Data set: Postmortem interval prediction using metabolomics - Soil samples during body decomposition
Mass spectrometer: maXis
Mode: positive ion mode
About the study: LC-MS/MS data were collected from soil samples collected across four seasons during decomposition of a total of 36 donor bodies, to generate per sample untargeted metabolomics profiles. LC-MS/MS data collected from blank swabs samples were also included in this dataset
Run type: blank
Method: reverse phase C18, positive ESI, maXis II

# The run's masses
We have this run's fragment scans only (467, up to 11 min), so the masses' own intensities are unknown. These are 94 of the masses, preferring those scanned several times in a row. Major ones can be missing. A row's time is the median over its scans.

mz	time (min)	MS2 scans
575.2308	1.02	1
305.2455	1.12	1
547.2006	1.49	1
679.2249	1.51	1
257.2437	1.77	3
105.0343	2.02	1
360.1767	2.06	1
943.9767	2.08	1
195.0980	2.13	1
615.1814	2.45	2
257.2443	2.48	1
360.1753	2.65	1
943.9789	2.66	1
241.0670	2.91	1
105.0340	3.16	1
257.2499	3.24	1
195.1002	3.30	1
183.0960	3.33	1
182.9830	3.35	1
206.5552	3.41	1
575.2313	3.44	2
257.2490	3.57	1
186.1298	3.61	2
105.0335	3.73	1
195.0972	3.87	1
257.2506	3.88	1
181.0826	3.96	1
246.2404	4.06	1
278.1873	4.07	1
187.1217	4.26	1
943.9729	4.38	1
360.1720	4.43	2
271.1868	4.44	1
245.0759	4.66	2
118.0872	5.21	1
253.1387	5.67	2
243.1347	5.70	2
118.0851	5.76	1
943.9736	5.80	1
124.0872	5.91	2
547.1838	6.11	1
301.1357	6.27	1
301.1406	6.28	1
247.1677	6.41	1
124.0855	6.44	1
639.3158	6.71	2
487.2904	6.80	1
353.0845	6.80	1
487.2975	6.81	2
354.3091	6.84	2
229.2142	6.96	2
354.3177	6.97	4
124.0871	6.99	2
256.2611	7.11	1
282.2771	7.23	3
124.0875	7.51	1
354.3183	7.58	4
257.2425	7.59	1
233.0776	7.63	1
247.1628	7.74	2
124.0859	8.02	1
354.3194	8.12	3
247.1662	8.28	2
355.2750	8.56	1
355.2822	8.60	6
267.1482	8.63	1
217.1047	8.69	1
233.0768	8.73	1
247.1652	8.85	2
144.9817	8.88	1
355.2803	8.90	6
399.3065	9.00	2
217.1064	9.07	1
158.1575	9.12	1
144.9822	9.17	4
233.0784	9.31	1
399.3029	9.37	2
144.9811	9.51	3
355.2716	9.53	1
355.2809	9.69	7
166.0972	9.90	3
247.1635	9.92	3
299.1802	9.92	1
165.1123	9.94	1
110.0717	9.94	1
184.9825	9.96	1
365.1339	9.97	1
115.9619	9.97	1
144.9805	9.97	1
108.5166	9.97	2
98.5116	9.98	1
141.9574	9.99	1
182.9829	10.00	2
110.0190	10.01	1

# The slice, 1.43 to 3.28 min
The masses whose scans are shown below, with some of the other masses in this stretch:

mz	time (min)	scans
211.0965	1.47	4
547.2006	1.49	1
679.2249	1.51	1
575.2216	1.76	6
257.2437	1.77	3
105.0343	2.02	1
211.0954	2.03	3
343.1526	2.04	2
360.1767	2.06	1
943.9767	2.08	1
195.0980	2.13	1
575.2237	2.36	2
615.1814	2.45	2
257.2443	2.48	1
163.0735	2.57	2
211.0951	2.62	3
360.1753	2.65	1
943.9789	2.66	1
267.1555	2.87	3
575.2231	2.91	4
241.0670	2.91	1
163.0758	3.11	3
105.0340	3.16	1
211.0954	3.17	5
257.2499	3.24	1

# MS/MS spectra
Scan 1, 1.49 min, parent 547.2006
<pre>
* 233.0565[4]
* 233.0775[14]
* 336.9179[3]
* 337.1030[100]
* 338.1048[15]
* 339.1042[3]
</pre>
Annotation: Tentative formulas, best first: C25H31N4O10+, score 0.08.

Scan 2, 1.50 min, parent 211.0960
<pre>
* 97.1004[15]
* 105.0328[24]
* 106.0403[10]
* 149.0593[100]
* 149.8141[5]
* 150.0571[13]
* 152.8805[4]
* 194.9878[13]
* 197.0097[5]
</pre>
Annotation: [M+H]+ of C11H14O4, probably 2-(2-Hydroxyethoxy)ethyl benzoate, O=C(OCCOCCO)c1ccccc1.
Peak formulas, by exact mass:
- 97.1004: C7H13+
- 105.0328: C7H5O+ benzoyl
- 149.0593: C9H9O2+ (piece *CCOC(=O)c1ccccc1)
Candidates for C11H14O4 [M+H]+, with the chance of each:
- 2-(2-Hydroxyethoxy)ethyl benzoate, O=C(OCCOCCO)c1ccccc1: 79%
- other: 21%

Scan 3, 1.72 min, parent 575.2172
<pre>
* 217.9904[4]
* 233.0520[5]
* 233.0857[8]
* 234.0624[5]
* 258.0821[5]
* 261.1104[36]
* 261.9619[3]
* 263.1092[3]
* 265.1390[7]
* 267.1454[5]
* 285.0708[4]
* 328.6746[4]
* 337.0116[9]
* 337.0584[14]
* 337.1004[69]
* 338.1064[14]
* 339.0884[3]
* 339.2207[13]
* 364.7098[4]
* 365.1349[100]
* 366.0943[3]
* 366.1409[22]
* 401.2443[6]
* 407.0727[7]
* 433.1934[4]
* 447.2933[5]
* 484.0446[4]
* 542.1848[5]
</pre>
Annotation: Ion C31H36NaO9+, likely [M+Na]+ of C31H36O9; structure open. A better scan would help confirm this.
Peak formulas, by exact mass:
- 265.1390: C13H22NaO4+
- 267.1454: C11H23O7+
- 337.0584: C15H13O9+

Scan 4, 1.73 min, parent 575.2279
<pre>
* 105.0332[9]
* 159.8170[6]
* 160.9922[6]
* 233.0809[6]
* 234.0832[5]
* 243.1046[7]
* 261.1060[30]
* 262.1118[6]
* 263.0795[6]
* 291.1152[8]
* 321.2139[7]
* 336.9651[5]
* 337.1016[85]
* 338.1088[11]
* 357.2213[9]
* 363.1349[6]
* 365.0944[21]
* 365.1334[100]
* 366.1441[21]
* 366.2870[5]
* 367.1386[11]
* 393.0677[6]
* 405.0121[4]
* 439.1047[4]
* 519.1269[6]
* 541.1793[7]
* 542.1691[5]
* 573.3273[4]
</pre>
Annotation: Ion C31H36NaO9+, likely [M+Na]+ of C31H36O9; structure open.
Peak formulas, by exact mass:
- 105.0332: C7H5O+
- 243.1046: C8H19O8+
- 337.1016: C18H18NaO5+
- 363.1349: C24H20NaO2+
- 365.1334: C20H22NaO5+

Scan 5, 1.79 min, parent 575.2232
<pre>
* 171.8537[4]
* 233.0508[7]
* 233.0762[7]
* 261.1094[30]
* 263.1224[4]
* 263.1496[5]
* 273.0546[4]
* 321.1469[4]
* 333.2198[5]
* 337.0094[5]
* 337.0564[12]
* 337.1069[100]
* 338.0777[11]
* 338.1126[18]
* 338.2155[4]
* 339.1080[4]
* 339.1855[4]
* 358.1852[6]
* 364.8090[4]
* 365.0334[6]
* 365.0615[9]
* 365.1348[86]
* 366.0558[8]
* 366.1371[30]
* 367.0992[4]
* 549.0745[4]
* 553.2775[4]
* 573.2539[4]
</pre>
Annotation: Ion C31H36NaO9+, likely [M+Na]+ of C31H36O9; structure open.
Peak formulas, by exact mass:
- 233.0762: C11H14NaO4+
- 263.1224: C13H20NaO4+
- 263.1496: C12H23O6+

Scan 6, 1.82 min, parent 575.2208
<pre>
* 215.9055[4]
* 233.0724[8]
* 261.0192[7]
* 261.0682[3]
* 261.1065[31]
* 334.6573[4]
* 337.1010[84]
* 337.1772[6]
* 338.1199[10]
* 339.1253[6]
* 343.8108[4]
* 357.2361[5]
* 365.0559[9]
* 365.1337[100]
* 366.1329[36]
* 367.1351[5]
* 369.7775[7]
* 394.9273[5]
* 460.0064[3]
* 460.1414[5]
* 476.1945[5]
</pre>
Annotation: Ion C31H36NaO9+, likely [M+Na]+ of C31H36O9; structure open.
Peak formulas, by exact mass:
- 337.1010: C18H18NaO5+
- 339.1253: C20H19O5+
- 365.1337: C20H22NaO5+

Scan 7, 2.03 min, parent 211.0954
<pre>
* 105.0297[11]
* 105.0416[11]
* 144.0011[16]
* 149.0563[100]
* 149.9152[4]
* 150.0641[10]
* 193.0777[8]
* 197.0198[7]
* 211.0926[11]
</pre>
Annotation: The ion is C11H15O4+. A better scan would help confirm this. Some main peaks are unassigned, so the spectrum may be mixed.

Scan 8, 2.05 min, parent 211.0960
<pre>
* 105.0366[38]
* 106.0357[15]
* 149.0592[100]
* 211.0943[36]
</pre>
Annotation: [M+H]+ of C11H14O4, probably 2-(2-Hydroxyethoxy)ethyl benzoate, O=C(OCCOCCO)c1ccccc1. A better scan would help confirm this.
Peak formulas, by exact mass:
- 149.0592: C9H9O2+ (piece *CCOC(=O)c1ccccc1)
- 211.0943: C11H15O4+ (precursor)
Candidates for C11H14O4 [M+H]+, with the chance of each:
- 2-(2-Hydroxyethoxy)ethyl benzoate, O=C(OCCOCCO)c1ccccc1: 77%
- other: 23%

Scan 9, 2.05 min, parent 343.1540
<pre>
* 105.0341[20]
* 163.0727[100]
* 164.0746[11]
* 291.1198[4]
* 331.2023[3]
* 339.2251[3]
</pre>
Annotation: The ion is C20H23O5+. A better scan would help confirm this. Some main peaks are unassigned, so the spectrum may be mixed.

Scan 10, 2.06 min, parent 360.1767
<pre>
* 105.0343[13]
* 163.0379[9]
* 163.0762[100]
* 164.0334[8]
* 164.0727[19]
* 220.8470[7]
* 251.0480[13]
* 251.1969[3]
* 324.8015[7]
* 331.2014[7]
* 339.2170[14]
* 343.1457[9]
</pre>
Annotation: [M+NH4]+ of C20H22O5; best candidate, uncertain: Di(propylene glycol) dibenzoate, CC(COCC(C)OC(=O)c1ccccc1)OC(=O)c1ccccc1. A better scan would help confirm this.
Peak formulas, by exact mass:
- 105.0343: C7H5O+
- 163.0379: C9H7O3+
- 163.0762: C10H11O2+
- 164.0334: C8H6NO3+
Candidates for C20H22O5 [M+NH4]+, with the chance of each:
- Di(propylene glycol) dibenzoate, CC(COCC(C)OC(=O)c1ccccc1)OC(=O)c1ccccc1: 56%
- 2-(2-benzoyloxypropoxy)propyl benzoate, CC(COC(=O)c1ccccc1)OCC(C)OC(=O)c1ccccc1: 10%
- 2-(1-benzoyloxypropan-2-yloxy)propyl benzoate, CC(COC(=O)c1ccccc1)OC(C)COC(=O)c1ccccc1: 5%
- 3-(3-benzoyloxypropoxy)propyl benzoate, O=C(OCCCOCCCOC(=O)c1ccccc1)c1ccccc1: 4%
- other: 25%

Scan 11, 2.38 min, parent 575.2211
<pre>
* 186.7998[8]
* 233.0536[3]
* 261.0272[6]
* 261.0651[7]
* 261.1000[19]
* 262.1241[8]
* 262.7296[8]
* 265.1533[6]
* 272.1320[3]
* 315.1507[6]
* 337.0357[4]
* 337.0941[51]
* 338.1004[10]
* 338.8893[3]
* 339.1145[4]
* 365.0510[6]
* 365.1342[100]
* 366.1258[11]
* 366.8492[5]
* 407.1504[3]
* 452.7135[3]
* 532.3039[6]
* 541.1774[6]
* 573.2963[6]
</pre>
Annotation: Ion C31H36NaO9+, likely [M+Na]+ of C31H36O9; structure open. A better scan would help confirm this.
Peak formulas, by exact mass:
- 265.1533: C17H22NaO+
- 337.0941: C16H17O8+

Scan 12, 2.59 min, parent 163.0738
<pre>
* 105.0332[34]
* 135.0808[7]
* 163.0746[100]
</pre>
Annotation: The ion is C10H11O2+. A better scan would help confirm this.
Peak formulas, by exact mass:
- 105.0332: C7H5O+ (C3H6O lost)
- 135.0808: C9H11O+ (CO lost)
- 163.0746: C10H11O2+ (precursor)
Candidates, with the chance of each:
- Allyl benzoate, C=CCOC(=O)c1ccccc1 as [M+H]+: 34%
- Benzoylacetone, CC(=O)CC(=O)c1ccccc1 as [M+H]+: 10%
- 3-hydroxypropyl benzoate, O=C(OCCCO)c1ccccc1 as [M+H-H2O]+: 5%
- other: 51%

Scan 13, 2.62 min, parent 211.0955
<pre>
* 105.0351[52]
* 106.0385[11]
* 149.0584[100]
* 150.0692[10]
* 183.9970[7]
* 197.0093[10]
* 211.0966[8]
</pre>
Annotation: [M+H]+ of C11H14O4, probably 2-(2-Hydroxyethoxy)ethyl benzoate, O=C(OCCOCCO)c1ccccc1.
Peak formulas, by exact mass:
- 105.0351: C7H5O+ benzoyl
- 149.0584: C9H9O2+ (piece *CCOC(=O)c1ccccc1)
- 211.0966: C11H15O4+ (precursor)
Candidates for C11H14O4 [M+H]+, with the chance of each:
- 2-(2-Hydroxyethoxy)ethyl benzoate, O=C(OCCOCCO)c1ccccc1: 74%
- other: 26%

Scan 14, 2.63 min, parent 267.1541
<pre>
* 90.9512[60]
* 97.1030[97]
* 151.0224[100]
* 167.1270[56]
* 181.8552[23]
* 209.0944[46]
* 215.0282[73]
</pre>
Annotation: Tentative composition C13H24NaO4+. A better scan would help confirm this.

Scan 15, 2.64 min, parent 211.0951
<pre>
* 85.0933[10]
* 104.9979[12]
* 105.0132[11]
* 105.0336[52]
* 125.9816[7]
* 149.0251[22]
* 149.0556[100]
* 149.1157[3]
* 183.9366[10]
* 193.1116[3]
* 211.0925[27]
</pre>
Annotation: The ion is C11H15O4+. A better scan would help confirm this.

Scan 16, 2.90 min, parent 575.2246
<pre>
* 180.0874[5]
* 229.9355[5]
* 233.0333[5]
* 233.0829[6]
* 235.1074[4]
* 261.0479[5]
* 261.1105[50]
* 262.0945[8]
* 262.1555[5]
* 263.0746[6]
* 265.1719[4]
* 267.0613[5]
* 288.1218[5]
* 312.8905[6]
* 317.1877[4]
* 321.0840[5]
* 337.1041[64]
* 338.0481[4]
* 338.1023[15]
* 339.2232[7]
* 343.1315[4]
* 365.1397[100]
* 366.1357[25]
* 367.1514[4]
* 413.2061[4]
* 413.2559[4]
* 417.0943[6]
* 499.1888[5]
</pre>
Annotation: Ion C31H36NaO9+, likely [M+Na]+ of C31H36O9; structure open. A better scan would help confirm this.
Peak formulas, by exact mass:
- 233.0829: C13H13O4+
- 235.1074: C15H16NaO+
- 267.0613: C14H12NaO4+
- 417.0943: C22H18NaO7+
- 499.1888: C25H32NaO9+ (C6H4 lost)

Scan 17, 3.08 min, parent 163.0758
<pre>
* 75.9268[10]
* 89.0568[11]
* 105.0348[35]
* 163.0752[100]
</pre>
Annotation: Tentative composition C10H11O2+.
Peak formulas, by exact mass:
- 105.0348: C7H5O+ (C3H6O lost)
- 163.0752: C10H11O2+ (precursor)

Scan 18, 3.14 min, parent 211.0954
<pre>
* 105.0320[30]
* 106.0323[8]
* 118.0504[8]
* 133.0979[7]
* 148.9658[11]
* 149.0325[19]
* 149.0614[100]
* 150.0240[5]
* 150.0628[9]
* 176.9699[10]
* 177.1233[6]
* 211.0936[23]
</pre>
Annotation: [M+H]+ of C11H14O4, probably 2-(2-Hydroxyethoxy)ethyl benzoate, O=C(OCCOCCO)c1ccccc1. A better scan would help confirm this.
Peak formulas, by exact mass:
- 105.0320: C7H5O+ benzoyl
- 149.0614: C9H9O2+ (piece *CCOC(=O)c1ccccc1)
Candidates for C11H14O4 [M+H]+, with the chance of each:
- 2-(2-Hydroxyethoxy)ethyl benzoate, O=C(OCCOCCO)c1ccccc1: 77%
- other: 23%

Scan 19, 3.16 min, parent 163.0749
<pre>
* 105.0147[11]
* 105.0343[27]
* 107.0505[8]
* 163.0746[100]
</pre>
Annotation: Ion C10H11O2+, likely [M+H]+ of C10H10O2; structure open.
Peak formulas, by exact mass:
- 105.0343: C7H5O+ (C3H6O lost)
- 107.0505: C7H7O+ (C3H4O lost)
- 163.0746: C10H11O2+ (precursor)

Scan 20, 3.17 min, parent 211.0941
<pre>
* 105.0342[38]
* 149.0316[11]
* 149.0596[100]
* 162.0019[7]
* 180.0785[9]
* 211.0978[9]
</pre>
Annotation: [M+H]+ of C11H14O4, probably 2-(2-Hydroxyethoxy)ethyl benzoate, O=C(OCCOCCO)c1ccccc1.
Peak formulas, by exact mass:
- 105.0342: C7H5O+ benzoyl
- 149.0596: C9H9O2+ (piece *CCOC(=O)c1ccccc1)
- 211.0978: C11H15O4+ (precursor)
Candidates for C11H14O4 [M+H]+, with the chance of each:
- 2-(2-Hydroxyethoxy)ethyl benzoate, O=C(OCCOCCO)c1ccccc1: 70%
- other: 30%

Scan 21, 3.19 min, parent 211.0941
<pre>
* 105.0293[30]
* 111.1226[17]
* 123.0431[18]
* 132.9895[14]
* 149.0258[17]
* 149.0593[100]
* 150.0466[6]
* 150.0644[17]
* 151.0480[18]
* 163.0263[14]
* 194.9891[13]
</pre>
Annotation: The ion is C11H15O4+. A better scan would help confirm this.

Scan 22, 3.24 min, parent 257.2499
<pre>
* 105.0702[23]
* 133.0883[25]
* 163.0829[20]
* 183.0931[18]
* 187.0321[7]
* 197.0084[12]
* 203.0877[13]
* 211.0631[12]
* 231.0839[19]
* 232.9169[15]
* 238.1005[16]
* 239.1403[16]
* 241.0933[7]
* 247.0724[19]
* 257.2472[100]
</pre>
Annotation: Tentative composition C16H33O2+. A better scan would help confirm this. Some main peaks are unassigned, so the spectrum may be mixed.

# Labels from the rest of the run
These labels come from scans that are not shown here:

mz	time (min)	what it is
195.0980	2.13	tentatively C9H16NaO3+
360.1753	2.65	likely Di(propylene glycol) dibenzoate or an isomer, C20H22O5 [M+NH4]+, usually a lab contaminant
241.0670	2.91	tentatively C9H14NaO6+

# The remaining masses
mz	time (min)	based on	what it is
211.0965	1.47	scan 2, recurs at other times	likely 2-(2-Hydroxyethoxy)ethyl benzoate, C11H14O4 [M+H]+, usually a lab contaminant (perhaps background, or a peak's tail)
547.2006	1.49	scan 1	unknown
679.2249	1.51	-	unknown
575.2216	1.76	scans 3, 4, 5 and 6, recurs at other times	probably C31H36O9 [M+Na]+ (perhaps background, or a peak's tail)
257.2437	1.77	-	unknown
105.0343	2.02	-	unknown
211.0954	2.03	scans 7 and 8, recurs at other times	likely 2-(2-Hydroxyethoxy)ethyl benzoate, C11H14O4 [M+H]+, usually a lab contaminant (perhaps background, or a peak's tail)
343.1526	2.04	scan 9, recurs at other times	probably C20H23O5+ (the spectrum may be mixed) (perhaps background, or a peak's tail)
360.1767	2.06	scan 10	tentatively Di(propylene glycol) dibenzoate, C20H22O5 [M+NH4]+, usually a lab contaminant
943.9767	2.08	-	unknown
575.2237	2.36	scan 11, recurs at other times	probably C31H36O9 [M+Na]+ (perhaps background, or a peak's tail)
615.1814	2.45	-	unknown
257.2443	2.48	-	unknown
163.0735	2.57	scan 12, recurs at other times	probably C10H11O2+ (perhaps background, or a peak's tail)
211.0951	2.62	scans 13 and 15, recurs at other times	likely 2-(2-Hydroxyethoxy)ethyl benzoate, C11H14O4 [M+H]+, usually a lab contaminant (perhaps background, or a peak's tail)
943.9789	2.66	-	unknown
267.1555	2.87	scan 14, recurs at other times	tentatively C13H24NaO4+ (perhaps background, or a peak's tail)
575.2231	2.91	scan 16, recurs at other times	probably C31H36O9 [M+Na]+ (perhaps background, or a peak's tail)
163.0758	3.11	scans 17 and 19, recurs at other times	probably C10H10O2 [M+H]+ (perhaps background, or a peak's tail)
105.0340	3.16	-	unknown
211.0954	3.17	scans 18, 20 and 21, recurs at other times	likely 2-(2-Hydroxyethoxy)ethyl benzoate, C11H14O4 [M+H]+, usually a lab contaminant (perhaps background, or a peak's tail)
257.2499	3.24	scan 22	tentatively C16H33O2+ (the spectrum may be mixed)